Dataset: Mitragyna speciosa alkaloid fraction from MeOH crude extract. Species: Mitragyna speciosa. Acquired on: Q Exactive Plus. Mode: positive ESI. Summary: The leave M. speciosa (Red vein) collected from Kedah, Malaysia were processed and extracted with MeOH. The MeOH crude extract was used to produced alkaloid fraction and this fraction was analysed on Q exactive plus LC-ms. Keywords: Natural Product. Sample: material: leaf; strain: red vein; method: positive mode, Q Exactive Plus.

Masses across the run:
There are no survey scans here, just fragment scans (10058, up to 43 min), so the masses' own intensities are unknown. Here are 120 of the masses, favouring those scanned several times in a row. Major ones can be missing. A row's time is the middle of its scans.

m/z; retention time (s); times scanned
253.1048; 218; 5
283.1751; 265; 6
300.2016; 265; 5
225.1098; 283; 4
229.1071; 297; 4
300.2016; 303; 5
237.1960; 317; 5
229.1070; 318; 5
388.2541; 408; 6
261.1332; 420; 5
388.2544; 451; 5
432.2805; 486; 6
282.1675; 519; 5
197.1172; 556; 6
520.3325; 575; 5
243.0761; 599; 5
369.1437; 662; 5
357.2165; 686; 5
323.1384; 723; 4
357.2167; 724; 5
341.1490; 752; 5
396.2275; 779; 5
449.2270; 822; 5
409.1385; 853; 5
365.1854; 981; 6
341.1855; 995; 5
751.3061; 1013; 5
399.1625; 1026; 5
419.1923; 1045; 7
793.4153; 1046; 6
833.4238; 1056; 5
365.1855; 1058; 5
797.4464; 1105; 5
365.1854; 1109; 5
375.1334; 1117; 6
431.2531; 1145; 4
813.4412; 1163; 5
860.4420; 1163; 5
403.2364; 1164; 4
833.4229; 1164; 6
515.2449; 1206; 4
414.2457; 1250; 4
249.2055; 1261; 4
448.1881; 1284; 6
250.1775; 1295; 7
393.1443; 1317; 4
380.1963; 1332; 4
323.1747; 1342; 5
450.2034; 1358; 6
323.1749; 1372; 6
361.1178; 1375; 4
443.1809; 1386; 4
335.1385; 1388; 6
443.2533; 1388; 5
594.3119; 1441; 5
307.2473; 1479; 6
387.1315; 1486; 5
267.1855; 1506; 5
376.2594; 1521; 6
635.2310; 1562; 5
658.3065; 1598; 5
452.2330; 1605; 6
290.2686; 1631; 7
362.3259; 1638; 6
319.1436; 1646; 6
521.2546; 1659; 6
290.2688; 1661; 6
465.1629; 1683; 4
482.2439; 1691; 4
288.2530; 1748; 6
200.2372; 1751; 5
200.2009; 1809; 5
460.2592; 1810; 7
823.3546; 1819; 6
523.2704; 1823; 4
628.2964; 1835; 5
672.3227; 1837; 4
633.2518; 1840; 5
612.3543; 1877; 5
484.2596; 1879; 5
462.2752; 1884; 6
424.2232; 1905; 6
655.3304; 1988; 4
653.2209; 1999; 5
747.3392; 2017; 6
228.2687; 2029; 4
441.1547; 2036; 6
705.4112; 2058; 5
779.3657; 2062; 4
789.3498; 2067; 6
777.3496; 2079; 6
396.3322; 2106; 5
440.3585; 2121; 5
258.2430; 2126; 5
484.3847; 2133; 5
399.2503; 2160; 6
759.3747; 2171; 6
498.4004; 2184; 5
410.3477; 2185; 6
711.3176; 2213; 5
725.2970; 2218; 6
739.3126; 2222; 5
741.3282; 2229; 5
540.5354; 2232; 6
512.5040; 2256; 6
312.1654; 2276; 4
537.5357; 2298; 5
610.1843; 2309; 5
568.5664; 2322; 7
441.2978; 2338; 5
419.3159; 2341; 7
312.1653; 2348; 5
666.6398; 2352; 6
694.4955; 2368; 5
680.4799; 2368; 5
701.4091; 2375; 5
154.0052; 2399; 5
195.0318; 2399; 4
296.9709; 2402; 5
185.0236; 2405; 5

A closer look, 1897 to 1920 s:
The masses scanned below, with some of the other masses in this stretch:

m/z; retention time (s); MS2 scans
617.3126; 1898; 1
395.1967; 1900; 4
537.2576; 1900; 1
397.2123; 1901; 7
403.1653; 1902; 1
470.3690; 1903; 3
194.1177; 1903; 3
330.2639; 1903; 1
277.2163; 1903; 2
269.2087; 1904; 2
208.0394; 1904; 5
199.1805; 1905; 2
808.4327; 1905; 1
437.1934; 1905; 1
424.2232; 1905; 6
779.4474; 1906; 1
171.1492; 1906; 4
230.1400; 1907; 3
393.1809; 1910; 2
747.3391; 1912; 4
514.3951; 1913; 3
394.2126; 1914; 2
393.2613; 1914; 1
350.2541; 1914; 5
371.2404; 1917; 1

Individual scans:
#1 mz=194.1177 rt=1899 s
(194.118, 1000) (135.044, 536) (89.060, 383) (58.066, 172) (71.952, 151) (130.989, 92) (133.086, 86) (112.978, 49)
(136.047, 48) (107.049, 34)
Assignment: The ion is C11H16NO2+. Estimated probability 1.00.
Ranked candidates for C11H16NO2 [M]+: 0.23 (4-carboxyphenyl)methyl-trimethylazanium, C[N+](C)(C)Cc1ccc(C(=O)O)cc1; 0.77 other

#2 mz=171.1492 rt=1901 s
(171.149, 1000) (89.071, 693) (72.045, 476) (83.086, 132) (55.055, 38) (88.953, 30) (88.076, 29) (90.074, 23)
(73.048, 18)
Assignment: Likely formula C9H18N2O ([M+H]+, ion C9H19N2O+). Estimated probability 0.90.
Ranked candidates for C9H18N2O [M+H]+: 0.14 3-Cyclohexyl-1,1-dimethylurea, CN(C)C(=O)NC1CCCCC1; 0.86 other

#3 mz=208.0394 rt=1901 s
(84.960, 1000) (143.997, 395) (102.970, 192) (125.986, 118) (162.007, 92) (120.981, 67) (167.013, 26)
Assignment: Reads as calcium adduct ion (CaC7H10N3O2+). Estimated probability 0.80.

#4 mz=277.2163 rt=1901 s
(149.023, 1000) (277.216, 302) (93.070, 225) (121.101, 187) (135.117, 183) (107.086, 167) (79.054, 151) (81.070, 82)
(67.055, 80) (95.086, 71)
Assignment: The ion is C18H29O2+.

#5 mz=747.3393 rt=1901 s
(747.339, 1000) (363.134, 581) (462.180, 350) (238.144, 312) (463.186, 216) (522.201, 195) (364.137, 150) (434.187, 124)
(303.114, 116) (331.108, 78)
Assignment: Not annotated.

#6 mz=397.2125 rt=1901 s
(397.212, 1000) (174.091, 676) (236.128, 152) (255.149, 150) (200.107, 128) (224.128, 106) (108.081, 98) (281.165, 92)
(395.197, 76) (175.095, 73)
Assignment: [M+H]+ of C23H28N2O4; a weak lead is Paynantheine, C=CC1CN2CCc3c([nH]c4cccc(OC)c34)C2CC1C(=COC)C(=O)OC or something close to it. Estimated probability 0.51.
Ranked candidates for C23H28N2O4 [M+H]+: 0.20 Paynantheine, C=CC1CN2CCc3c([nH]c4cccc(OC)c34)C2CC1C(=COC)C(=O)OC; 0.80 other

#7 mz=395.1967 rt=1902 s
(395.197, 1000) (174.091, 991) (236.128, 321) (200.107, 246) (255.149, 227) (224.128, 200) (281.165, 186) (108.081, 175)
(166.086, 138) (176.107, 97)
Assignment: Likely formula C23H26N2O4 ([M+H]+, ion C23H27N2O4+). Estimated probability 0.85.

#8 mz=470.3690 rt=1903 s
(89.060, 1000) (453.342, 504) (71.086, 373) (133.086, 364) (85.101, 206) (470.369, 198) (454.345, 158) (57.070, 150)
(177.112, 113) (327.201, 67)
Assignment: Neutral losses: NH3 to 453.342. [M+NH4]+ of C23H48O8; a weak lead is CCCCCCCCCOCCOCCOCCOCCOCCOCCOCCO or something close to it. Estimated probability 0.52.
Ranked candidates for C23H48O8 [M+NH4]+: 0.39 CCCCCCCCCOCCOCCOCCOCCOCCOCCOCCO; 0.61 other

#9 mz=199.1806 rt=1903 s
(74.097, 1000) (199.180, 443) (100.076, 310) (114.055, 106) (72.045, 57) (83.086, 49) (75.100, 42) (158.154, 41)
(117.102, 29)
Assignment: Likely formula C11H22N2O ([M+H]+, ion C11H23N2O+). Estimated probability 0.94.
Ranked candidates for C11H22N2O [M+H]+: 0.20 3-cyclohexyl-1,1-diethylurea, CCN(CC)C(=O)NC1CCCCC1; 0.80 other

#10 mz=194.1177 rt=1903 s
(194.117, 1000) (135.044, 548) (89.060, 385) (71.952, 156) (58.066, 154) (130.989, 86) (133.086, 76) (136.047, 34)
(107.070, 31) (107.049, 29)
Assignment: Neutral losses: C3H9N to 135.044. The ion is C11H16NO2+. A better scan would help confirm this. Estimated probability 0.98.
Ranked candidates for C11H16NO2 [M]+: 0.37 (4-carboxyphenyl)methyl-trimethylazanium, C[N+](C)(C)Cc1ccc(C(=O)O)cc1; 0.63 other

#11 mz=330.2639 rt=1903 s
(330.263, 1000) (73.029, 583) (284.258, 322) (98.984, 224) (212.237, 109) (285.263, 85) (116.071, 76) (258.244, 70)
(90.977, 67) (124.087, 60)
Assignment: The ion is C18H36NO4+. Estimated probability 0.96.

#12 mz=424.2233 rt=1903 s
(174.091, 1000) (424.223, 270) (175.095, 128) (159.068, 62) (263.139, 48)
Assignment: Likely formula C24H29N3O4 ([M+H]+, ion C24H30N3O4+). Estimated probability 0.86.

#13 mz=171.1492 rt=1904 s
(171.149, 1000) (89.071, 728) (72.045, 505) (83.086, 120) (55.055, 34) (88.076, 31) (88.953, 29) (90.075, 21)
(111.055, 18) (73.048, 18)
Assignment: Likely formula C9H18N2O ([M+H]+, ion C9H19N2O+). Estimated probability 0.90.
Ranked candidates for C9H18N2O [M+H]+: 0.14 3-Cyclohexyl-1,1-dimethylurea, CN(C)C(=O)NC1CCCCC1; 0.86 other

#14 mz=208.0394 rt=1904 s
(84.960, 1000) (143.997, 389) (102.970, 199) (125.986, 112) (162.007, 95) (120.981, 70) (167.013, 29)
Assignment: Reads as calcium adduct ion (CaC7H10N3O2+). Estimated probability 0.80.

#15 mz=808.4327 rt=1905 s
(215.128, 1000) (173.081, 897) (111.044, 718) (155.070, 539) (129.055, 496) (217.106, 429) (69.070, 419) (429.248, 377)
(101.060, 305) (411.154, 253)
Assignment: Ion formula probably C38H66NO17+. Estimated probability 0.83.

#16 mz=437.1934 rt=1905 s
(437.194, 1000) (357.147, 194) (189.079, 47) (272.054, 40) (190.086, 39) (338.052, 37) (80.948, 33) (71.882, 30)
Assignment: No confident match or formula.

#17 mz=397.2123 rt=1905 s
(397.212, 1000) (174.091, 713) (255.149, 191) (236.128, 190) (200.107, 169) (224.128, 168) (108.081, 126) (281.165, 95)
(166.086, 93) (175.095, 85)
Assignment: [M+H]+ of C23H28N2O4; a weak lead is Paynantheine, C=CC1CN2CCc3c([nH]c4cccc(OC)c34)C2CC1C(=COC)C(=O)OC or something close to it. Estimated probability 0.51.
Ranked candidates for C23H28N2O4 [M+H]+: 0.20 Paynantheine, C=CC1CN2CCc3c([nH]c4cccc(OC)c34)C2CC1C(=COC)C(=O)OC; 0.80 other

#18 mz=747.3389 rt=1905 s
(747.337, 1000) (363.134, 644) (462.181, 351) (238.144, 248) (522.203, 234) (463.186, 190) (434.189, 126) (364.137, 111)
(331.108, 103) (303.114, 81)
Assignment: No confident match or formula.

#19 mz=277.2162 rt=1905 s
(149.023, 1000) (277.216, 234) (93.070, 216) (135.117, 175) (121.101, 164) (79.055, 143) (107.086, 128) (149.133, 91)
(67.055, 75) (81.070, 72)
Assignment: The ion is C18H29O2+.

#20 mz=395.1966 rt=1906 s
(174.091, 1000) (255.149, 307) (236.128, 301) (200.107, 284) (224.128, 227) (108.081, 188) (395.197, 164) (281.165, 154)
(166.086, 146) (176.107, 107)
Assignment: Likely formula C23H26N2O4 ([M+H]+, ion C23H27N2O4+). Estimated probability 0.84.

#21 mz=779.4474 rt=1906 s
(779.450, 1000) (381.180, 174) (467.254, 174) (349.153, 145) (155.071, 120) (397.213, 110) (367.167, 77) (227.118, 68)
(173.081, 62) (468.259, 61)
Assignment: By mass alone: 155.071 C8H11O3+.

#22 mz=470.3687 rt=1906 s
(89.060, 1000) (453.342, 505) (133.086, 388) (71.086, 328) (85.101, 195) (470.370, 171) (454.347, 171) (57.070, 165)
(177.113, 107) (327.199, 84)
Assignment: Neutral losses: NH3 to 453.342. [M+NH4]+ of C23H48O8; a weak lead is CCCCCCCCCOCCOCCOCCOCCOCCOCCOCCO or something close to it. Estimated probability 0.52.
Ranked candidates for C23H48O8 [M+NH4]+: 0.39 CCCCCCCCCOCCOCCOCCOCCOCCOCCOCCO; 0.61 other

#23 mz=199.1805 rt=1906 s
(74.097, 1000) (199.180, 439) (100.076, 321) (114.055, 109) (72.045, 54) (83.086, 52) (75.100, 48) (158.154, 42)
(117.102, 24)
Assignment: Likely formula C11H22N2O ([M+H]+, ion C11H23N2O+). Estimated probability 0.95.
Ranked candidates for C11H22N2O [M+H]+: 0.20 3-cyclohexyl-1,1-diethylurea, CCN(CC)C(=O)NC1CCCCC1; 0.80 other

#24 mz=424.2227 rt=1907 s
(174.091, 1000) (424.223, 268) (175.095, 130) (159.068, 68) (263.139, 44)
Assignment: Likely formula C24H29N3O4 ([M+H]+, ion C24H30N3O4+). Estimated probability 0.86.

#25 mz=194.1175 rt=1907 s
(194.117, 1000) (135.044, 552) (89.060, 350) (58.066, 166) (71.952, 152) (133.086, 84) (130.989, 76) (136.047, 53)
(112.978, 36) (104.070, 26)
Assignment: The ion is C11H16NO2+. Estimated probability 1.00.
Ranked candidates for C11H16NO2 [M]+: 0.23 (4-carboxyphenyl)methyl-trimethylazanium, C[N+](C)(C)Cc1ccc(C(=O)O)cc1; 0.77 other

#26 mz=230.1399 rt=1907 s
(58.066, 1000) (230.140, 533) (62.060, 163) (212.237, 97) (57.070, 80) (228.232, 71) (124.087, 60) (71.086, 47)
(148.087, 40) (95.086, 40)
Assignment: Ion formula probably C12H16N5+. Estimated probability 0.64.
Ranked candidates for C12H15N5 [M+H]+: 0.12 Cc1cc(C)nc(Nc2nc(C)cc(C)n2)n1; 0.12 Cc1cc(Nc2cc(C)nc(C)n2)nc(C)n1; 0.04 Cc1cc(Nc2nc(C)cc(C)n2)nc(C)n1 (in silico); 0.72 other

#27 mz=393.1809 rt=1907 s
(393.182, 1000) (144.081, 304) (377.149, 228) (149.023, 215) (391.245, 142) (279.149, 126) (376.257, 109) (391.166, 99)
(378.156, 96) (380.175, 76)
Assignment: By mass alone: 144.081 C10H10N+. Ranked ion formulas (unconfirmed): C23H25N2O4+ 0.42.

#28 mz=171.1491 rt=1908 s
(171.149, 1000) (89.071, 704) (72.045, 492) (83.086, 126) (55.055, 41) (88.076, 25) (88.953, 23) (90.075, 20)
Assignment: Likely formula C9H18N2O ([M+H]+, ion C9H19N2O+). Estimated probability 0.90.
Ranked candidates for C9H18N2O [M+H]+: 0.14 3-Cyclohexyl-1,1-dimethylurea, CN(C)C(=O)NC1CCCCC1; 0.86 other

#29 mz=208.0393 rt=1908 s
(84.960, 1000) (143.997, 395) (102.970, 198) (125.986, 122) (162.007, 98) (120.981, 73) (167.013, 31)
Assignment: Reads as calcium adduct ion (CaC7H10N3O2+). Estimated probability 0.80.

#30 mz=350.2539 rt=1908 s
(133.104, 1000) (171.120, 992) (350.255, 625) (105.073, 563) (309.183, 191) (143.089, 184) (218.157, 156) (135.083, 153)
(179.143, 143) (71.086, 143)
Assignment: By mass alone: 71.086 C5H11+.

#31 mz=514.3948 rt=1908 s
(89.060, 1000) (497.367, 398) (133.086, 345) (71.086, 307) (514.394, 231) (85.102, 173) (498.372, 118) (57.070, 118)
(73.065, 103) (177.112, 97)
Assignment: Likely formula C25H52O9 ([M+NH4]+, ion C25H56NO9+). Estimated probability 0.94. Class: Organooxygen compounds.
Ranked candidates for C25H52O9 [M+NH4]+: 0.46 CCCCCCCCCOCCOCCOCCOCCOCCOCCOCCOCCO; 0.03 CC(C)CCCCCCOCCOCCOCCOCCOCCOCCOCCOCCO (in silico); 0.51 other

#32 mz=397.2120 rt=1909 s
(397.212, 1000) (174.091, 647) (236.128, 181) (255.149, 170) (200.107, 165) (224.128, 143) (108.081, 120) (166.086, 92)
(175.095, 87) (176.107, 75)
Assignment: [M+H]+ of C23H28N2O4; a weak lead is Paynantheine, C=CC1CN2CCc3c([nH]c4cccc(OC)c34)C2CC1C(=COC)C(=O)OC or something close to it. Estimated probability 0.51.
Ranked candidates for C23H28N2O4 [M+H]+: 0.20 Paynantheine, C=CC1CN2CCc3c([nH]c4cccc(OC)c34)C2CC1C(=COC)C(=O)OC; 0.80 other

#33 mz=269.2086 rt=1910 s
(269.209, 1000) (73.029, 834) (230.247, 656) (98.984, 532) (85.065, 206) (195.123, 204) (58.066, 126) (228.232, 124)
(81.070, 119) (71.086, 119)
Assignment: By mass alone: 71.086 C5H11+, 58.066 C3H8N+.

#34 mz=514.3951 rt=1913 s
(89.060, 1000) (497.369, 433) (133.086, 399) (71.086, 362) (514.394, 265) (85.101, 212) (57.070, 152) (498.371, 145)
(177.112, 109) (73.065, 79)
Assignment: Likely formula C25H52O9 ([M+NH4]+, ion C25H56NO9+). Estimated probability 0.93. Class: Organooxygen compounds.
Ranked candidates for C25H52O9 [M+NH4]+: 0.46 CCCCCCCCCOCCOCCOCCOCCOCCOCCOCCOCCO; 0.03 CC(C)CCCCCCOCCOCCOCCOCCOCCOCCOCCOCCO (in silico); 0.51 other

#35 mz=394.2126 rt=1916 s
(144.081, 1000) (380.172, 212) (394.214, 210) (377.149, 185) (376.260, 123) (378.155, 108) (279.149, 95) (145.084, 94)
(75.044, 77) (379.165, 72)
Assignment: The ion is C23H28N3O3+. Estimated probability 0.91.

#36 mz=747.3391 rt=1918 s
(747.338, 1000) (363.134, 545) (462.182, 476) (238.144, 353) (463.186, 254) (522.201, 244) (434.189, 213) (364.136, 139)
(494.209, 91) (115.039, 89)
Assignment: By mass alone: 115.039 C5H7O3+.

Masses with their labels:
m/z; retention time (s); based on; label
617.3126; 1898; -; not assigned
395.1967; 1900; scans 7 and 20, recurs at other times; probably C23H26N2O4 [M+H]+ (perhaps background, or a peak's tail)
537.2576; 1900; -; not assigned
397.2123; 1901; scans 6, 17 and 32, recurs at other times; tentatively Paynantheine or an isomer, C23H28N2O4 [M+H]+ (perhaps background, or a peak's tail)
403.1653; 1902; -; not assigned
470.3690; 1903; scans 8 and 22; tentatively CCCCCCCCCOCCOCCOCCOCCOCCOCCOCCO or an isomer, C23H48O8 [M+NH4]+, usually a lab contaminant
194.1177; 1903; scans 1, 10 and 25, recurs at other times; C11H16NO2+ (perhaps background, or a peak's tail)
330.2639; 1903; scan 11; C18H36NO4+
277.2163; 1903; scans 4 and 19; probably C18H29O2+
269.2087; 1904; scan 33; not assigned
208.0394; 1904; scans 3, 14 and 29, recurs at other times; probably a calcium adduct ion (perhaps background, or a peak's tail)
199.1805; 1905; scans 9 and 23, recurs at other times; probably C11H22N2O [M+H]+ (perhaps background, or a peak's tail)
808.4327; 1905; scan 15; tentatively C38H66NO17+
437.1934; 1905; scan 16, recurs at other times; not assigned (perhaps background, or a peak's tail)
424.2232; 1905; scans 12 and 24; probably C24H29N3O4 [M+H]+
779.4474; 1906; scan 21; not assigned
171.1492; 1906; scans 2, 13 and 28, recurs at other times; probably C9H18N2O [M+H]+ (perhaps background, or a peak's tail)
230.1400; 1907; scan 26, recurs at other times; tentatively C12H16N5+ (perhaps background, or a peak's tail)
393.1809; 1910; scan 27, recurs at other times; not assigned (perhaps background, or a peak's tail)
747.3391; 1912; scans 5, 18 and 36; not assigned
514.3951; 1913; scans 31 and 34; probably C25H52O9 [M+NH4]+, in a PEG-type series, so probably a contaminant
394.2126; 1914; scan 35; C23H28N3O3+
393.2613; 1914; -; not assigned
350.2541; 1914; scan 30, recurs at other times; not assigned (perhaps background, or a peak's tail)
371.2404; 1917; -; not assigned